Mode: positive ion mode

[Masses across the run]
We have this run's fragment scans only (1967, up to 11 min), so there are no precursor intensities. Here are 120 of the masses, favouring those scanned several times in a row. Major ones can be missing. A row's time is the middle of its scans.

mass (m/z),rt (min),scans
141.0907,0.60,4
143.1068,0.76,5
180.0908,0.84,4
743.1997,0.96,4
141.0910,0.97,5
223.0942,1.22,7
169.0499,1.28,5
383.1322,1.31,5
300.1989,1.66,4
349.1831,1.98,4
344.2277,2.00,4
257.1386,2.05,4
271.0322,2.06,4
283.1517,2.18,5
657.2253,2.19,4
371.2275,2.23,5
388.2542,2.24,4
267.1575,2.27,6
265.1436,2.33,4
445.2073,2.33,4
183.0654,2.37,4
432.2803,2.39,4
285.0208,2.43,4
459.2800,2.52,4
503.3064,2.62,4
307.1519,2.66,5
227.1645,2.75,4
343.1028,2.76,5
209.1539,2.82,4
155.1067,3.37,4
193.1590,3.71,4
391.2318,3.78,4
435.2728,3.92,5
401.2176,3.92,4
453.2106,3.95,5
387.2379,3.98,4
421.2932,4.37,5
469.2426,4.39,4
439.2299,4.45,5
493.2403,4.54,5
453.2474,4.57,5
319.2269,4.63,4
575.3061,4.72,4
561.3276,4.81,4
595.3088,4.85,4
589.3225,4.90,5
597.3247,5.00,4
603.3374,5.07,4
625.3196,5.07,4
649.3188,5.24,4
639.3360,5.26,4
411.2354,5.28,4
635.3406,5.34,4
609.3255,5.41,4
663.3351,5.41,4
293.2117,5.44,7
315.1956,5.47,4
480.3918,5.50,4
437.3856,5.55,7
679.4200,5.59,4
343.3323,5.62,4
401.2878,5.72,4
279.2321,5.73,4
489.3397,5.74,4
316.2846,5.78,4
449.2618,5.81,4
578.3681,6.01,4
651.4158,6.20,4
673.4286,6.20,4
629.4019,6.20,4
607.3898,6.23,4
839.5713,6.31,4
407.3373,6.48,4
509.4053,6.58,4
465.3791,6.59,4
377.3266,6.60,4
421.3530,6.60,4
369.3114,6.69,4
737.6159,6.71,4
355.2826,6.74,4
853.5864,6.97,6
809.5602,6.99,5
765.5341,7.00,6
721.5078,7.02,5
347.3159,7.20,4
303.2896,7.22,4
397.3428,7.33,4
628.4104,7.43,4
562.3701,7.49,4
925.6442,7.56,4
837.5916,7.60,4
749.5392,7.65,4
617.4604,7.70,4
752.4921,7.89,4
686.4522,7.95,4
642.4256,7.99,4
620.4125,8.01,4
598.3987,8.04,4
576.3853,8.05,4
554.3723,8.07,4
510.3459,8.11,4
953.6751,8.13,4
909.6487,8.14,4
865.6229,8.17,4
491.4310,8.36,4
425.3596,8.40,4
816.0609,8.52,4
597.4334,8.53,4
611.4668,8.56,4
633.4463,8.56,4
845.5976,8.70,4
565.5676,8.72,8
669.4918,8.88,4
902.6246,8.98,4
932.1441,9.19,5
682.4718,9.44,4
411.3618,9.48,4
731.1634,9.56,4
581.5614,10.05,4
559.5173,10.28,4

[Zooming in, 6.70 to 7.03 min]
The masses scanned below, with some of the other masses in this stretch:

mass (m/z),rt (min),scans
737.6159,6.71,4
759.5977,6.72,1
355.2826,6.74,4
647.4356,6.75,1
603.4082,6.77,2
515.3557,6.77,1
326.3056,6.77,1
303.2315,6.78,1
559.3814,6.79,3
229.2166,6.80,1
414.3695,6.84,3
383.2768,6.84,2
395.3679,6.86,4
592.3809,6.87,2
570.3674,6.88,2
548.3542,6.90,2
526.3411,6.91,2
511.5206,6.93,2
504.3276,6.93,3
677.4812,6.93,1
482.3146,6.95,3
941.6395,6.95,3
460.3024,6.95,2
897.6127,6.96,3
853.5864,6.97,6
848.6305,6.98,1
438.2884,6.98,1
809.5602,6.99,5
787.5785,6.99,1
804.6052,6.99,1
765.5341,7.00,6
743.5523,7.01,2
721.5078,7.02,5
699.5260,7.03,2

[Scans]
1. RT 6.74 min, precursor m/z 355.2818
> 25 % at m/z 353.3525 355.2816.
Composition C19H40NaO4+; not identified further. This ion alone may not settle the call.

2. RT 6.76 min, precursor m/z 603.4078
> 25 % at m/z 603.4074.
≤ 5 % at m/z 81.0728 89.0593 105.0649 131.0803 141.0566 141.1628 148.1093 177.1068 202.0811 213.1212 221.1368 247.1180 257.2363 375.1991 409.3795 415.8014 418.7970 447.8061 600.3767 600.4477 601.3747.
Composition C30H60NaO10+; not identified further. This ion alone may not settle the call.

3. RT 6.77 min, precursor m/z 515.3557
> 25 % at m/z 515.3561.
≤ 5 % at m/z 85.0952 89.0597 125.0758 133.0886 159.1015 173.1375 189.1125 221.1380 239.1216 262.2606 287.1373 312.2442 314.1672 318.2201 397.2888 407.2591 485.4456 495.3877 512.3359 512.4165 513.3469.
Best ion formula, uncertain: C26H52NaO8+. A better scan would help confirm this.

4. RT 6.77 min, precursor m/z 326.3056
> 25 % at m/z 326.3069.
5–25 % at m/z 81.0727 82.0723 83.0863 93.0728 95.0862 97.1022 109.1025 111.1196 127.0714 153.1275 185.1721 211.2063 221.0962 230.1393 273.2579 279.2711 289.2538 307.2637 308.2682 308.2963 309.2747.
Composition C20H40NO2+; not identified further.

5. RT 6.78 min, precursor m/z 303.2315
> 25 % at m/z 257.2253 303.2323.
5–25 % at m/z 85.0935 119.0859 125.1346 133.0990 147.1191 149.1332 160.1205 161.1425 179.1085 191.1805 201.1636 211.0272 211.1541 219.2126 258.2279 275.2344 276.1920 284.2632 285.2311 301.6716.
Composition C20H31O2+; not identified further.

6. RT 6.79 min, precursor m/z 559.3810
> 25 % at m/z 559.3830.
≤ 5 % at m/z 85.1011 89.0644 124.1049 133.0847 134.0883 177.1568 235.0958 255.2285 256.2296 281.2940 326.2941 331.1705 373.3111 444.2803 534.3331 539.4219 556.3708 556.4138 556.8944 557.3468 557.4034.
Best ion formula, uncertain: C28H56NaO9+. A better scan would help confirm this.

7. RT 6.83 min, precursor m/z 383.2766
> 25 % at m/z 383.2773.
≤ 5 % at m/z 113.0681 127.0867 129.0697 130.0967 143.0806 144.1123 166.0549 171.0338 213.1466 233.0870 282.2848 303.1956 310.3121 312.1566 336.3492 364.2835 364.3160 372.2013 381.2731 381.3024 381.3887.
Fragments with one fitting formula: 129.0697 C10H9+, 127.0867 C6H11N2O+.

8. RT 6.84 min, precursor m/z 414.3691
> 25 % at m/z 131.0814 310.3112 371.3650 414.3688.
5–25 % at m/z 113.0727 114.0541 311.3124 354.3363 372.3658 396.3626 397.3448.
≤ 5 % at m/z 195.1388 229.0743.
Composition C23H48N3O3+; not identified further. A better scan would help confirm this.
Structure candidates for C23H47N3O3 [M+H]+, most likely first:
N-[2-[carbamoyl(2-hydroxyethyl)amino]ethyl]octadecanamide, CCCCCCCCCCCCCCCCCC(=O)NCCN(CCO)C(N)=O 0.11
other 0.89
Peak formulas, by exact mass:
m/z 114.0541 C5H8NO2+
m/z 131.0814 C5H11N2O2+
m/z 195.1388 C12H19O2+
m/z 310.3112 C20H40NO+
m/z 354.3363 C22H44NO2+ (CH4N2O lost)
m/z 371.3650 C22H47N2O2+ (HNCO lost)
m/z 414.3688 C23H48N3O3+ (precursor)

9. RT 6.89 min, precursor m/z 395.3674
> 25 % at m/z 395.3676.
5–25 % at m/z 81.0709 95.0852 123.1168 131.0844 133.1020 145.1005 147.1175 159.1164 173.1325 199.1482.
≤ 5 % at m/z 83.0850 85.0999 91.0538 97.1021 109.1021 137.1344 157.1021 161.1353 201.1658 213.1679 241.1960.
Best ion formula, uncertain: C29H47+.
Structure candidates, most likely first:
Ikshusterol, CCC(CCC(C)C1CCC2C3C(O)C=C4CC(O)CCC4(C)C3CCC12C)C(C)C as [M+H-2H2O]+ 0.19
Stigmast-4-ene-3,6-diol, CCC(CCC(C)C1CCC2C3CC(O)C4=CC(O)CCC4(C)C3CCC12C)C(C)C as [M+H-2H2O]+ 0.04
CCC(CCC(C)C1CCC2C3C=CC4=CC=CCC4(C)C3CCC12C)C(C)C as [M+H]+ 0.04
other 0.73
Peak formulas, by exact mass:
m/z 83.0850 C6H11+
m/z 91.0538 C7H7+
m/z 95.0852 C7H11+
m/z 97.1021 C7H13+
m/z 109.1021 C8H13+
m/z 123.1168 C9H15+
m/z 133.1020 C10H13+
m/z 145.1005 C11H13+
m/z 147.1175 C11H15+
m/z 157.1021 C12H13+
m/z 159.1164 C12H15+
m/z 173.1325 C13H17+
m/z 199.1482 C15H19+
m/z 241.1960 C18H25+
m/z 395.3676 C29H47+ (precursor)

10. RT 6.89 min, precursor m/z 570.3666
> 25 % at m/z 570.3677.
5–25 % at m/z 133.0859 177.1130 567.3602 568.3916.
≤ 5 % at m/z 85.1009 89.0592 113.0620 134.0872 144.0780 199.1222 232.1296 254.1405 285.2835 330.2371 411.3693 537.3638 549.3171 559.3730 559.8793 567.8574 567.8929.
Fragments with one fitting formula: 133.0859 C6H13O3+, 89.0592 C4H9O2+, 85.1009 C6H13+. Possible markers: 133.0859 (polyethylene glycol unit), 89.0592 (polyethylene glycol unit).

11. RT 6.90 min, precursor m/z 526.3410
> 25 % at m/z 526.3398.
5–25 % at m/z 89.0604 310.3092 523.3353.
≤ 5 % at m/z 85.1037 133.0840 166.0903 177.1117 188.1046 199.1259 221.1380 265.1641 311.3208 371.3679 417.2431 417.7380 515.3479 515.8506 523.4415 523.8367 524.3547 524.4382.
Fragments with one fitting formula: 89.0604 C4H9O2+. Possible markers: 89.0604 (polyethylene glycol unit).

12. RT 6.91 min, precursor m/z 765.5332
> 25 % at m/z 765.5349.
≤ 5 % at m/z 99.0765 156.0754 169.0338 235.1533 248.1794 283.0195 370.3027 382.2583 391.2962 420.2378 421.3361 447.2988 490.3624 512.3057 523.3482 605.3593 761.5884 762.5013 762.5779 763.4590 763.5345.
Best ion formula, uncertain: C38H78NaO13+. This ion alone may not settle the call.

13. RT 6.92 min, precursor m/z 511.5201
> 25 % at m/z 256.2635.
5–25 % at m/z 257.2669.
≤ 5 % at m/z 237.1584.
The ion at 256.2635 would be the monomer if this is a proton-bound dimer. Candidate ion formulas, none certain: C32H67N2O2+, score 0.71. If right, neutral C32H66N2O2, [M+H]+.

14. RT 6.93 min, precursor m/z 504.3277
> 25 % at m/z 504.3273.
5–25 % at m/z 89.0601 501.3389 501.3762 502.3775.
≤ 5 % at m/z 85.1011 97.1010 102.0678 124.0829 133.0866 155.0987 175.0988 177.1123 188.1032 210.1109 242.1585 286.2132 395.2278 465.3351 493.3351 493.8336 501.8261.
Fragments with one fitting formula: 133.0866 C6H13O3+, 97.1010 C7H13+, 89.0601 C4H9O2+, 85.1011 C6H13+. Possible markers: 133.0866 (polyethylene glycol unit), 89.0601 (polyethylene glycol unit).

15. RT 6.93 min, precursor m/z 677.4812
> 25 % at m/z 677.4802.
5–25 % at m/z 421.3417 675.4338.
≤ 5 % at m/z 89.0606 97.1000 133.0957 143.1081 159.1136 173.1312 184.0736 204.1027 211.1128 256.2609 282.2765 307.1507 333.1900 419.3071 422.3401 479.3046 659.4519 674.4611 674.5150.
Best ion formula, uncertain: C34H70NaO11+. This ion alone may not settle the call.

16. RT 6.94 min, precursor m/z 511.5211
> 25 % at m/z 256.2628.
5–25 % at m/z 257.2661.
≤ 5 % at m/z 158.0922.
The ion at 256.2628 would be the monomer if this is a proton-bound dimer. Candidate ion formulas, none certain: C32H67N2O2+, score 0.34.

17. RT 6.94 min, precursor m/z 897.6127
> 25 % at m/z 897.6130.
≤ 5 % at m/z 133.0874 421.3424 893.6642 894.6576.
Best ion formula, uncertain: C44H90NaO16+. This ion alone may not settle the call.

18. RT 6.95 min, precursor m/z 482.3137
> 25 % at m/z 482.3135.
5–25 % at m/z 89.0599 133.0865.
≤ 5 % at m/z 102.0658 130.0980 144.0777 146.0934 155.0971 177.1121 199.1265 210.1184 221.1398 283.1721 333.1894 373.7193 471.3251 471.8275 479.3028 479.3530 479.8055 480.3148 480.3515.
Fragments with one fitting formula: 133.0865 C6H13O3+, 102.0658 C3H8N3O+, 89.0599 C4H9O2+. Possible markers: 133.0865 (polyethylene glycol unit), 89.0599 (polyethylene glycol unit).

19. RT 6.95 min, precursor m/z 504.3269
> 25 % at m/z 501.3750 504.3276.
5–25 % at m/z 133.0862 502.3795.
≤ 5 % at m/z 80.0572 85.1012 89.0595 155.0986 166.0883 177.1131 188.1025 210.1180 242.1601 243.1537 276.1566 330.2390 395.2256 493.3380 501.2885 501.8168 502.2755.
Fragments with one fitting formula: 133.0862 C6H13O3+, 89.0595 C4H9O2+, 85.1012 C6H13+. Possible markers: 133.0862 (polyethylene glycol unit).

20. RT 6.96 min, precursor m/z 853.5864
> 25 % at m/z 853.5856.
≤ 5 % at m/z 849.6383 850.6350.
Best ion formula, uncertain: C42H86NaO15+. This ion alone may not settle the call.

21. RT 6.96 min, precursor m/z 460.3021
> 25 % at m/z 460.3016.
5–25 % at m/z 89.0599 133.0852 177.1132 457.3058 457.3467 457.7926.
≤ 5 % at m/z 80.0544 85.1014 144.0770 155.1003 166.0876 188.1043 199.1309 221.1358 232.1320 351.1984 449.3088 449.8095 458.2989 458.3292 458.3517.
Fragments with one fitting formula: 89.0599 C4H9O2+, 85.1014 C6H13+. Possible markers: 89.0599 (polyethylene glycol unit).

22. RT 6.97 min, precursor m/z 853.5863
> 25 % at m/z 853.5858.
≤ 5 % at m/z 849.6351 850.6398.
Best ion formula, uncertain: C42H86NaO15+. This ion alone may not settle the call.

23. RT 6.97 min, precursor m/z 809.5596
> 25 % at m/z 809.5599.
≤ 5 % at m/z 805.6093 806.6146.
Best ion formula, uncertain: C40H82NaO14+. This ion alone may not settle the call.

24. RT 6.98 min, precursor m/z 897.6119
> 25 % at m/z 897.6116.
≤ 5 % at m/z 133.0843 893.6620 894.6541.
Best ion formula, uncertain: C44H90NaO16+. This ion alone may not settle the call.

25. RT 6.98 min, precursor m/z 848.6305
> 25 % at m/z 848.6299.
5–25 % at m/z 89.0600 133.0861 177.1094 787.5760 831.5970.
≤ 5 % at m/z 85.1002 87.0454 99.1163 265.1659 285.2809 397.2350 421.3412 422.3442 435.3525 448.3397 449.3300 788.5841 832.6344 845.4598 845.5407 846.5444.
Best ion formula, uncertain: C42H90NO15+. A better scan would help confirm this.
Structure candidates for C42H86O15 [M+NH4]+, most likely first:
CCCCCCCCCCCCCCOCCOCCOCCOCCOCCOCCOCCOCCOCCOCCOCCOCCOCCOCCO 0.24
other 0.76
Peak formulas, by exact mass:
m/z 85.1002 C6H13+
m/z 89.0600 C4H9O2+
m/z 99.1163 C7H15+
m/z 133.0861 C6H13O3+
m/z 787.5760 C40H83O14+ (C2H7NO lost)
m/z 848.6299 C42H90NO15+ (precursor)

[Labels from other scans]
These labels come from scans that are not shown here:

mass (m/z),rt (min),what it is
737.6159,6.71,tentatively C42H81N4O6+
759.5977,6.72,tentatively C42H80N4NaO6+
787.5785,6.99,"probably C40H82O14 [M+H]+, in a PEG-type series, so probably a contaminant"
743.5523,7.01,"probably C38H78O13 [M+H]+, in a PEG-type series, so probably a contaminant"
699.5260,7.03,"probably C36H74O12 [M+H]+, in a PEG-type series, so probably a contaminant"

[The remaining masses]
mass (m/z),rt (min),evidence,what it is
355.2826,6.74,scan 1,probably C19H40NaO4+
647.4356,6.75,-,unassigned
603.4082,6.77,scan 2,probably C30H60NaO10+
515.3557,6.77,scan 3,tentatively C26H52NaO8+
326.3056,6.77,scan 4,probably C20H40NO2+
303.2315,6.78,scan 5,probably C20H31O2+
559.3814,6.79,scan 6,tentatively C28H56NaO9+
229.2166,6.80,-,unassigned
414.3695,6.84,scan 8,probably C23H48N3O3+
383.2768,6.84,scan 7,unassigned
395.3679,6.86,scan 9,tentatively C29H47+
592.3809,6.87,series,"probably an ethoxylated polymer, in a series with steps of C2H4O"
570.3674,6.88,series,"probably an ethoxylated polymer, in a series with steps of C2H4O"
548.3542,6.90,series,"probably an ethoxylated polymer, in a series with steps of C2H4O"
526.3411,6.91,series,"probably an ethoxylated polymer, in a series with steps of C2H4O"
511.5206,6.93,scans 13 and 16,unassigned
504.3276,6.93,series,"probably an ethoxylated polymer, in a series with steps of C2H4O"
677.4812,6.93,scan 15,tentatively C34H70NaO11+
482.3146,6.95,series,"probably an ethoxylated polymer, in a series with steps of C2H4O"
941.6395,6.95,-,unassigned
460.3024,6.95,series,"probably an ethoxylated polymer, in a series with steps of C2H4O"
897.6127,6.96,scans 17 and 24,tentatively C44H90NaO16+
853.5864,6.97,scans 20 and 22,tentatively C42H86NaO15+
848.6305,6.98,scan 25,tentatively C42H90NO15+
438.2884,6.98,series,"probably an ethoxylated polymer, in a series with steps of C2H4O"
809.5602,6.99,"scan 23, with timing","probably [M+Na]+ of the molecule that gives 787.5785 (C40H82O14), in a PEG-type series, so probably a contaminant"
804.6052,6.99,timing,"probably [M+NH4]+ of the molecule that gives 787.5785 (C40H82O14), in a PEG-type series, so probably a contaminant"
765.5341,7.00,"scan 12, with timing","probably [M+Na]+ of the molecule that gives 743.5523 (C38H78O13), in a PEG-type series, so probably a contaminant"
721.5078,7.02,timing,"probably [M+Na]+ of the molecule that gives 699.5260 (C36H74O12), in a PEG-type series, so probably a contaminant"

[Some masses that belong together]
- At 6.99 min, 3 masses probably come from one molecule, C40H82O14, in a PEG-type series, so probably a contaminant: 787.5785 [M+H]+, 809.5602 [M+Na]+ and 804.6052 [M+NH4]+.
- At 7.01 min, 2 masses probably come from one molecule, C38H78O13, in a PEG-type series, so probably a contaminant: 743.5523 [M+H]+ and 765.5341 [M+Na]+.
- At 7.03 min, 2 masses probably come from one molecule, C36H74O12, in a PEG-type series, so probably a contaminant: 699.5260 [M+H]+ and 721.5078 [M+Na]+.